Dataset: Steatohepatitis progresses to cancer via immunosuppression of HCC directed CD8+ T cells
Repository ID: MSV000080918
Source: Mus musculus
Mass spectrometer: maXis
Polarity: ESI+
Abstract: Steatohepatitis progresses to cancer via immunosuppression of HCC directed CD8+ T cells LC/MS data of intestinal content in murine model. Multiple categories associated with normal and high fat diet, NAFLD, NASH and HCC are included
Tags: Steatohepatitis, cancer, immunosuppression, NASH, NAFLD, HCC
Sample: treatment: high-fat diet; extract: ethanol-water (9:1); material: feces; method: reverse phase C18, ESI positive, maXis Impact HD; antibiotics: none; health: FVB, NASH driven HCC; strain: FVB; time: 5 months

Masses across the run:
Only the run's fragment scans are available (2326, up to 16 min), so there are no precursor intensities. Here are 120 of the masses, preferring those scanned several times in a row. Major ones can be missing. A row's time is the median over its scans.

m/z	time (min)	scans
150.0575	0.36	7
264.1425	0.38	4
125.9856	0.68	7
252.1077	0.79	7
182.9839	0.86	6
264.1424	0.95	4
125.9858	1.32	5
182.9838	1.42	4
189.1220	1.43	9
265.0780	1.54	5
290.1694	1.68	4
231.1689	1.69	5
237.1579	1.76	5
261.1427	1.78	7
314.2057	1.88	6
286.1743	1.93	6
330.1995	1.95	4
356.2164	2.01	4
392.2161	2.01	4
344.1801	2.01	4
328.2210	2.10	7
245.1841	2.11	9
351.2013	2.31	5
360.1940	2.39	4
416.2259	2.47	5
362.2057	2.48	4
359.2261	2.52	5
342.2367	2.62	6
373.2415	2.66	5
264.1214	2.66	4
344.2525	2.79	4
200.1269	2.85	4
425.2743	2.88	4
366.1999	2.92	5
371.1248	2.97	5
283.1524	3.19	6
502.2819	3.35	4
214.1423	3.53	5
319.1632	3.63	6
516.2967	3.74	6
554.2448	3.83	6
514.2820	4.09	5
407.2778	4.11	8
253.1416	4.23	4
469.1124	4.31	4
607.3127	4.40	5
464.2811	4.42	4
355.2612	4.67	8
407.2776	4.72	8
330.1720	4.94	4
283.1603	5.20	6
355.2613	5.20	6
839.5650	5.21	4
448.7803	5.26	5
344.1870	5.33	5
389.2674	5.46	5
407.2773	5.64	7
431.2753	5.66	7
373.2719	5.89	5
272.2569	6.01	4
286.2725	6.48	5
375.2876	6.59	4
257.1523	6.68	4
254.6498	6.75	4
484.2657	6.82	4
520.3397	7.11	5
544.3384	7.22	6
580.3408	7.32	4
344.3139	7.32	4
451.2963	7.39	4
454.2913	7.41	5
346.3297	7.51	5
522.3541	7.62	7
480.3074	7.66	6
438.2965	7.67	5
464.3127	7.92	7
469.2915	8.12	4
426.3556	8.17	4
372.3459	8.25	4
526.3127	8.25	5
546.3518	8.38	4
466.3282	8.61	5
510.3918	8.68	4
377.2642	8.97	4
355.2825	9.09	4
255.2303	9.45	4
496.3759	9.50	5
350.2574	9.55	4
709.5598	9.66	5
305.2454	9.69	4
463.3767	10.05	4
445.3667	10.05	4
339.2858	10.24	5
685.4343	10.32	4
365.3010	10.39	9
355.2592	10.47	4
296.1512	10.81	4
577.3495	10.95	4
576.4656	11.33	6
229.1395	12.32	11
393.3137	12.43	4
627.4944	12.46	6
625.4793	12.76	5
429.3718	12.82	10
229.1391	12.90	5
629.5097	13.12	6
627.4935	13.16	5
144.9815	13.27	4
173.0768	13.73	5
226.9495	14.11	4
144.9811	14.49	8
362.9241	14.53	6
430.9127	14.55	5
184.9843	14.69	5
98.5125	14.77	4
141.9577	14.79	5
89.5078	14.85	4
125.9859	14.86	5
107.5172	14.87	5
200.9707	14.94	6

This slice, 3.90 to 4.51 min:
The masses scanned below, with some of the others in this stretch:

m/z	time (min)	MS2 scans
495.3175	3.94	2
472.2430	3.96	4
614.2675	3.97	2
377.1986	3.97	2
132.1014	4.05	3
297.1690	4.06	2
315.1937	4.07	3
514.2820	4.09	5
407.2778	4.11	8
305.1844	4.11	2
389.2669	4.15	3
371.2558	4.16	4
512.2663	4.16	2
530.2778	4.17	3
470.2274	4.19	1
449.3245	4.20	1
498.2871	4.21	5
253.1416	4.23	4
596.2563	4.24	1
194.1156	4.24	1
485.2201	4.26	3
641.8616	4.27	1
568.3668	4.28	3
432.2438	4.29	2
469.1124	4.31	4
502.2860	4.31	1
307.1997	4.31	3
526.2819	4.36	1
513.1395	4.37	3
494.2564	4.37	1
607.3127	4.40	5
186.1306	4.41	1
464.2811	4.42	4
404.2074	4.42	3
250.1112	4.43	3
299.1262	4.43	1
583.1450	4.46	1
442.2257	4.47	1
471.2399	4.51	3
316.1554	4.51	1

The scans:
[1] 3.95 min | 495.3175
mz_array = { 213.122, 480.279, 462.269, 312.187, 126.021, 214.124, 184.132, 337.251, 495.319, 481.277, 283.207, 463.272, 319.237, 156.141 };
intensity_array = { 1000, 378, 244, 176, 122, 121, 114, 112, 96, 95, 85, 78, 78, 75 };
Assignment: Tentative composition C25H43N4O6+. Estimated probability 0.62.
Assigned peaks: 495.319 = C25H43N4O6+ (precursor) | 312.187 = C15H26N3O4+ | 283.207 = C20H27O+ | 213.122 = C10H17N2O3+ | 184.132 = C10H18NO2+

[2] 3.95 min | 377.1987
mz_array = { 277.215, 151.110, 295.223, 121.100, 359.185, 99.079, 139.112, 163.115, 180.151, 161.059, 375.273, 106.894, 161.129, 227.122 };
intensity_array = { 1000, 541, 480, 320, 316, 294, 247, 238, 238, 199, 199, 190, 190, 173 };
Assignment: Losses from the precursor: H2O to 359.185. By mass alone: 139.112 C9H15O+.

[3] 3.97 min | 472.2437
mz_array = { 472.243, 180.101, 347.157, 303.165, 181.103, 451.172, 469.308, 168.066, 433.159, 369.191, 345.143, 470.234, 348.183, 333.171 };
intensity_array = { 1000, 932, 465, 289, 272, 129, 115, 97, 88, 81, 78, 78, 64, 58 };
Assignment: Tentative formulas, best first: C25H34N3O6+ 0.33.

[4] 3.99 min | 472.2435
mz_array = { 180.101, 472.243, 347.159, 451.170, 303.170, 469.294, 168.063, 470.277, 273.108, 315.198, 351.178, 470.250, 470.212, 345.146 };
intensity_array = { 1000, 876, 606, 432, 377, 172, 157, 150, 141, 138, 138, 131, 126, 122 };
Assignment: No confident match or formula.

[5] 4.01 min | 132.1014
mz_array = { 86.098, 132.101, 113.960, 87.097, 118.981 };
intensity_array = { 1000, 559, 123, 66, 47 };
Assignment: The ion is C6H14NO2+. This scan alone may not settle the call.

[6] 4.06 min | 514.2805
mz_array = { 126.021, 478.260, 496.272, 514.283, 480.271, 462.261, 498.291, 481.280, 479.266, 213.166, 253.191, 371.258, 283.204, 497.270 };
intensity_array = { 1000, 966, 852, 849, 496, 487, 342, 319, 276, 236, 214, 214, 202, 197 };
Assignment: Ion C26H44NO7S+, likely [M+H]+ of C26H43NO7S; structure open. This scan alone may not settle the call. Estimated probability 0.70.
Ranked candidates for C26H43NO7S [M+H]+: 7-oxo-taurodeoxycholate, CC(CCC(=O)NCCS(=O)(=O)O)C1CCC2C3C(=O)CC4CC(O)CCC4(C)C3CC(O)C12C 28% | CC(CCC(=O)NCCS(=O)(=O)O)C1CCC23C4C(CC(O)C12C)C1(C)CCC(O)CC1CC43O 3% | not listed 69%
Assigned peaks: 514.283 = C26H44NO7S+ (precursor) | 496.272 = C26H42NO6S+ loss of H2O | 478.260 = C26H40NO5S+ loss of 2 H2O | 283.204 = C20H27O+ | 213.166 = C13H25S+ | 126.021 = C2H8NO3S+

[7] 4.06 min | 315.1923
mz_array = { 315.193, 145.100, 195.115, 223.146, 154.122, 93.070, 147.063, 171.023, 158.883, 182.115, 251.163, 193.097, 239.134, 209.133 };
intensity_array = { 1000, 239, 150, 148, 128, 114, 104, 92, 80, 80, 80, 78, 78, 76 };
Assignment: Tentative composition C20H27O3+. This scan alone may not settle the call.

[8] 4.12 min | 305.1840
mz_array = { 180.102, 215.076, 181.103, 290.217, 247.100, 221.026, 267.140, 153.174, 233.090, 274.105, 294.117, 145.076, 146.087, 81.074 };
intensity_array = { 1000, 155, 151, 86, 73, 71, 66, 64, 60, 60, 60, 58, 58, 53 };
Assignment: Ion C17H25N2O3+, likely [M+H]+ of C17H24N2O3; structure open. This scan alone may not settle the call. Estimated probability 0.77.
Assigned peaks: 233.090 = C12H13N2O3+ loss of C5H12 | 180.102 = C10H14NO2+ | 145.076 = C9H9N2+

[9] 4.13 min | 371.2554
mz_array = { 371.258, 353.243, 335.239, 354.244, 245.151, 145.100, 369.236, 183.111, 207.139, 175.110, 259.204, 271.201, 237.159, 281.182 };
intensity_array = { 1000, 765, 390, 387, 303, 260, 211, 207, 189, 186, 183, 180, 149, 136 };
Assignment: The ion is C24H35O3+. This scan alone may not settle the call.

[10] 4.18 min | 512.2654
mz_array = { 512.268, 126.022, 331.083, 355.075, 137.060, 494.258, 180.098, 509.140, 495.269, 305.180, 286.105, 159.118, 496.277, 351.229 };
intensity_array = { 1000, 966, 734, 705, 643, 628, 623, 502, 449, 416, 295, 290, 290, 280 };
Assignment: Tentative formulas, best first: C26H44NO5P2+ 0.54. Assuming C26H44NO5P2+: assigned ions: 494.258 C26H42NO4P2+, 331.083 C14H21O5P2+, 137.060 C8H9O2+.

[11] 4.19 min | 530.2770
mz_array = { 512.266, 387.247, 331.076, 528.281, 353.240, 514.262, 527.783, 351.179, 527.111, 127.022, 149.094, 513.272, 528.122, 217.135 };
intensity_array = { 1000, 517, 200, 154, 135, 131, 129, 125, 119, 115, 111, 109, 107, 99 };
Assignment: Losses from the precursor: H2O to 512.266. Tentative formulas, best first: C29H38F2N3O4+ 0.10.

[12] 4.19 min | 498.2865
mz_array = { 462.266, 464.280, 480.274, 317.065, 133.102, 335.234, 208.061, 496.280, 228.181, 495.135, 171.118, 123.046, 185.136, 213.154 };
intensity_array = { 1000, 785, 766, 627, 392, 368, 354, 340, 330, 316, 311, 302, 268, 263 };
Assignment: The ion is C26H44NO6S+. Estimated probability 0.92. Class: Steroids and steroid derivatives. This scan alone may not settle the call.
Assigned peaks: 480.274 = C26H42NO5S+ loss of H2O | 462.266 = C26H40NO4S+ loss of 2 H2O | 335.234 = C24H31O+ | 185.136 = C11H21S+ | 171.118 = C10H19S+ | 133.102 = C10H13+ | 123.046 = C4H11O2S+

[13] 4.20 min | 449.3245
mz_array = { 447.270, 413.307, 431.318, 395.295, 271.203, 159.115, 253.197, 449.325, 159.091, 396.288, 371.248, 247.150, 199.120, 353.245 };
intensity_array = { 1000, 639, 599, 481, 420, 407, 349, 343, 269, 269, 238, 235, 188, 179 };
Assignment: Tentative composition C27H45O5+. Some main peaks are unassigned, so the spectrum may be mixed.

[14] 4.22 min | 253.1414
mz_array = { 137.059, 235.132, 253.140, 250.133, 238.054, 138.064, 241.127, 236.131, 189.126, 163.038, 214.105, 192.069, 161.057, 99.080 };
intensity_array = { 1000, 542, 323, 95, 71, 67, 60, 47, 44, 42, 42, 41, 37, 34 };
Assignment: Tentative composition C14H21O4+. This scan alone may not settle the call. Estimated probability 0.85.
Assigned peaks: 253.140 = C14H21O4+ (precursor) | 235.132 = C14H19O3+ loss of H2O | 189.126 = C13H17O+ loss of CH2O2 + H2O | 137.059 = C8H9O2+

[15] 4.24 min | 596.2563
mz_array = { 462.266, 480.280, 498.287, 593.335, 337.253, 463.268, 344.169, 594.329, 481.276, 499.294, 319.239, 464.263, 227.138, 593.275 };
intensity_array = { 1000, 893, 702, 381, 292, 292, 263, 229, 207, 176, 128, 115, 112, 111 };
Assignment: [M+H]+ of C26H45NO10S2; a weak lead is 3-Sulfocholyltaurine, CC(CCC(=O)NCCS(=O)(=O)O)C1CCC2C3C(O)CC4CC(OS(=O)(=O)O)CCC4(C)C3CC(O)C12C or something close to it. Estimated probability 0.52. Class: Steroids and steroid derivatives.
Ranked candidates for C26H45NO10S2 [M+H]+: 3-Sulfocholyltaurine, CC(CCC(=O)NCCS(=O)(=O)O)C1CCC2C3C(O)CC4CC(OS(=O)(=O)O)CCC4(C)C3CC(O)C12C 32% | CC(CCC(=O)NCCS(=O)(=O)O)C1CCC2C3C(OS(=O)(=O)O)CC4CC(O)CCC4(C)C3CC(O)C12C 7% | CC(CCC(=O)NCCS(=O)(=O)O)C1CCC2C3C(OS(=O)(=O)O)C(O)C4CC(O)CCC4(C)C3CCC12C 3% | not listed 58%
Assigned peaks: 498.287 = C26H44NO6S+ loss of H2O4S | 319.239 = C24H31+

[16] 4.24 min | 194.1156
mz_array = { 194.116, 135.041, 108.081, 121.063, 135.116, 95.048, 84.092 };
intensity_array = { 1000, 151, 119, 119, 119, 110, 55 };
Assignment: Ion C11H16NO2+, likely [M+H]+ of C11H15NO2; structure open. This scan alone may not settle the call. Estimated probability 0.73.
Ranked candidates for C11H15NO2 [M+H]+: 1,3-Benzodioxolylbutanamine, CCC(N)Cc1ccc2c(c1)OCO2 8% | CNC(C)Cc1cccc(C(=O)O)c1 (in silico) 4% | not listed 88%
Assigned peaks: 194.116 = C11H16NO2+ (precursor) | 135.116 = C10H15+ loss of CHNO2 | 121.063 = C8H9O+ loss of C3H7NO | 108.081 = C7H10N+ loss of C4H6O2 | 95.048 = C6H7O+ loss of C5H9NO

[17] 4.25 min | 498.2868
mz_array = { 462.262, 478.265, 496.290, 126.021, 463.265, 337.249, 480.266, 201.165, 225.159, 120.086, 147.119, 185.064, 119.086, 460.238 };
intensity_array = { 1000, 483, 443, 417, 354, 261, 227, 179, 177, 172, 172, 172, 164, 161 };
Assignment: Tentative composition C26H44NO6S+. Estimated probability 0.59. Class: Steroids and steroid derivatives.
Assigned peaks: 462.262 = C26H40NO4S+ loss of 2 H2O | 337.249 = C24H33O+ | 201.165 = C12H25S+ | 185.064 = C9H13O2S+ | 147.119 = C8H19S+ | 126.021 = C2H8NO3S+ | 119.086 = C9H11+

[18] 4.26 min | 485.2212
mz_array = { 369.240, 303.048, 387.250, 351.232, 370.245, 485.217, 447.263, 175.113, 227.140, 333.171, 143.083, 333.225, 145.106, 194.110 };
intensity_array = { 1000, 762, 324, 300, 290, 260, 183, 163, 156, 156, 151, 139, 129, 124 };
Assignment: Tentative composition C24H37O8S+. Estimated probability 0.83.
Assigned peaks: 485.217 = C24H37O8S+ (precursor) | 387.250 = C24H35O4+ loss of H2O4S | 369.240 = C21H37O3S+ | 227.140 = C16H19O+ | 175.113 = C9H19OS+

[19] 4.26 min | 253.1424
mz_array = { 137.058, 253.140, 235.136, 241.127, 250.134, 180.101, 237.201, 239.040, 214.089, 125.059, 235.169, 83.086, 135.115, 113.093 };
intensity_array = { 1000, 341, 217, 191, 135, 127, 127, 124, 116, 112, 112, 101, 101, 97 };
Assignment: Ion C14H21O4+, likely [M+H]+ of C14H20O4; structure open. This scan alone may not settle the call. Estimated probability 0.75.
Assigned peaks: 253.140 = C14H21O4+ (precursor) | 137.058 = C8H9O2+ | 135.115 = C10H15+ | 125.059 = C7H9O2+ | 83.086 = C6H11+

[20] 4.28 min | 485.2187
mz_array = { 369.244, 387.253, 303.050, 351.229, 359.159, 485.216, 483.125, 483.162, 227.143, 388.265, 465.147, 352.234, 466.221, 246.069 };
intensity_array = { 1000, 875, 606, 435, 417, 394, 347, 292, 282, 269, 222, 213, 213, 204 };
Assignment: Tentative composition C24H37O8S+. This scan alone may not settle the call.

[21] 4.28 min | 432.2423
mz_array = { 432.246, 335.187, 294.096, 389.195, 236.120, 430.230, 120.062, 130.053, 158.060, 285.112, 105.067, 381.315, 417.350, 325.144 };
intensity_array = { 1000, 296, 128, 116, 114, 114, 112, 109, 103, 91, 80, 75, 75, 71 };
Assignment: Tentative composition C21H35N3NaO5+. This scan alone may not settle the call.

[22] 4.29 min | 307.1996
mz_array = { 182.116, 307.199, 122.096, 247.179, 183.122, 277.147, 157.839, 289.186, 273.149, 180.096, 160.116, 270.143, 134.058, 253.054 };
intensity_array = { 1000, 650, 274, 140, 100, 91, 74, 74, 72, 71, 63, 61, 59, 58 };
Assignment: Ion C17H27N2O3+, likely [M+H]+ of C17H26N2O3; structure open. This scan alone may not settle the call. Estimated probability 0.73.
Assigned peaks: 307.199 = C17H27N2O3+ (precursor) | 247.179 = C15H23N2O+ loss of C2H4O2 | 182.116 = C10H16NO2+ | 134.058 = C8H8NO+ | 122.096 = C8H12N+

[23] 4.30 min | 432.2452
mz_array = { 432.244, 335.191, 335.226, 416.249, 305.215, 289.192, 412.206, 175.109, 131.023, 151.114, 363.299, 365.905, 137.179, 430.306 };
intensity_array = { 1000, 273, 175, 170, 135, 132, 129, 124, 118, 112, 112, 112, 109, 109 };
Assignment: Tentative composition C21H35N3NaO5+. This scan alone may not settle the call. Estimated probability 0.71.
Assigned peaks: 432.244 = C21H35N3NaO5+ (precursor) | 335.226 = C17H32N2NaO3+ loss of C4H3NO2 | 305.215 = C16H30N2NaO2+

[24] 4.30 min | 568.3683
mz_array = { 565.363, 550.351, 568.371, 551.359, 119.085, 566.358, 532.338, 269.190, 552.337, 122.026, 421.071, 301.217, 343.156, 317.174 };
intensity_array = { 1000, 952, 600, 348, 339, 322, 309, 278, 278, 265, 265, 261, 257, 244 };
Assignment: Losses from the precursor: H2O to 550.351. By mass alone: 119.085 C9H11+.

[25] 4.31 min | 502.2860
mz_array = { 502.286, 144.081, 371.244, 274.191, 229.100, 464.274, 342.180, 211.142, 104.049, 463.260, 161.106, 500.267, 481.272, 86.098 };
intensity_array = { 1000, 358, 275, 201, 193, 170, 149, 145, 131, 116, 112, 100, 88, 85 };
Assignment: Tentative composition C26H40N5O3S+. This scan alone may not settle the call. Estimated probability 0.73.
Assigned peaks: 502.286 = C26H40N5O3S+ (precursor) | 211.142 = C11H19N2O2+ | 161.106 = C10H13N2+ | 144.081 = C10H10N+ | 104.049 = C7H6N+ | 86.098 = C5H12N+

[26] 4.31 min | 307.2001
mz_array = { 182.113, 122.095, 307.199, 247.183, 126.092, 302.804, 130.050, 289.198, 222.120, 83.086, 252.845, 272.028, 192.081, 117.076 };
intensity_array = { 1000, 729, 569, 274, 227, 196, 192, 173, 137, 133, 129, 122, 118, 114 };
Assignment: Tentative composition C17H27N2O3+. This scan alone may not settle the call.

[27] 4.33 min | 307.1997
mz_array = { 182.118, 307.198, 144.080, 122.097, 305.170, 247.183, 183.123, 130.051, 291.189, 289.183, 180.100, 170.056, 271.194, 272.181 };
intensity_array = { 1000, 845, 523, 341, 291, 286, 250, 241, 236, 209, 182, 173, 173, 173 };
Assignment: Tentative composition C17H27N2O3+. This scan alone may not settle the call.

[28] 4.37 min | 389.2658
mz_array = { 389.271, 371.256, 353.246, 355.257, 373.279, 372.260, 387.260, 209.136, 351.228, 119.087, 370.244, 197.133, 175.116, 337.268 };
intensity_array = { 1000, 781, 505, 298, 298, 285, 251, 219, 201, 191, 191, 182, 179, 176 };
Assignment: Tentative composition C24H37O4+.

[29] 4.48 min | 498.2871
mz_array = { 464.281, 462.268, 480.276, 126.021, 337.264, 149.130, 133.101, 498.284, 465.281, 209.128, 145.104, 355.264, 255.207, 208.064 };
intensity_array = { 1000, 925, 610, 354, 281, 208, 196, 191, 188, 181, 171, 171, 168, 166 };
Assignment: Tentative composition C26H44NO6S+. Estimated probability 0.82. Class: Steroids and steroid derivatives.
Assigned peaks: 498.284 = C26H44NO6S+ (precursor) | 480.276 = C26H42NO5S+ loss of H2O | 462.268 = C26H40NO4S+ loss of 2 H2O | 255.207 = C19H27+ | 208.064 = C7H14NO4S+ | 149.130 = C11H17+ | 145.104 = C8H17S+ | 133.101 = C10H13+ | 126.021 = C2H8NO3S+

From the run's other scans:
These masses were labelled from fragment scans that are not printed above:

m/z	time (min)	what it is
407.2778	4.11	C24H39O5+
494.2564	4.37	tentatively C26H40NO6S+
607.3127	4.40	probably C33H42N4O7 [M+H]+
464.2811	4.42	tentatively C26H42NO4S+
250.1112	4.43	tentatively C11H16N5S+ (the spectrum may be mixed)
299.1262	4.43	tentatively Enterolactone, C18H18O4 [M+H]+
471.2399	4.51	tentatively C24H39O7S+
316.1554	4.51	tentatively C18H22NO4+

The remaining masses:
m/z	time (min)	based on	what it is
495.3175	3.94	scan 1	tentatively C25H43N4O6+
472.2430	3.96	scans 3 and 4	unknown
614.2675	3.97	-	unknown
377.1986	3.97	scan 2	unknown
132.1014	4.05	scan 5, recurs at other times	probably C6H14NO2+ (perhaps background, or a peak's tail)
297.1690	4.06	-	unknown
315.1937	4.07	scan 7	tentatively C20H27O3+
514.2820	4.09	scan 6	probably C26H43NO7S [M+H]+
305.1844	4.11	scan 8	probably C17H24N2O3 [M+H]+
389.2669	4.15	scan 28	tentatively C24H37O4+
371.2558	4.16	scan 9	probably C24H35O3+
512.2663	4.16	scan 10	unknown
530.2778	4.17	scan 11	unknown
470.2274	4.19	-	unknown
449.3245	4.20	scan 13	tentatively C27H45O5+ (the spectrum may be mixed)
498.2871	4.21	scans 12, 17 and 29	probably C26H44NO6S+
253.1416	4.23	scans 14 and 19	probably C14H20O4 [M+H]+
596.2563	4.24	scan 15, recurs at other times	tentatively 3-Sulfocholyltaurine or an isomer, C26H45NO10S2 [M+H]+ (perhaps background, or a peak's tail)
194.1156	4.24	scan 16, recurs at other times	probably C11H15NO2 [M+H]+ (perhaps background, or a peak's tail)
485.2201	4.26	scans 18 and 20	tentatively C24H37O8S+
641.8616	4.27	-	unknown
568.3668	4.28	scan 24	unknown
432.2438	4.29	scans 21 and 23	tentatively C21H35N3NaO5+
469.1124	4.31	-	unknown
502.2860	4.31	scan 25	tentatively C26H40N5O3S+
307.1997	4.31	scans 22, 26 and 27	probably C17H26N2O3 [M+H]+
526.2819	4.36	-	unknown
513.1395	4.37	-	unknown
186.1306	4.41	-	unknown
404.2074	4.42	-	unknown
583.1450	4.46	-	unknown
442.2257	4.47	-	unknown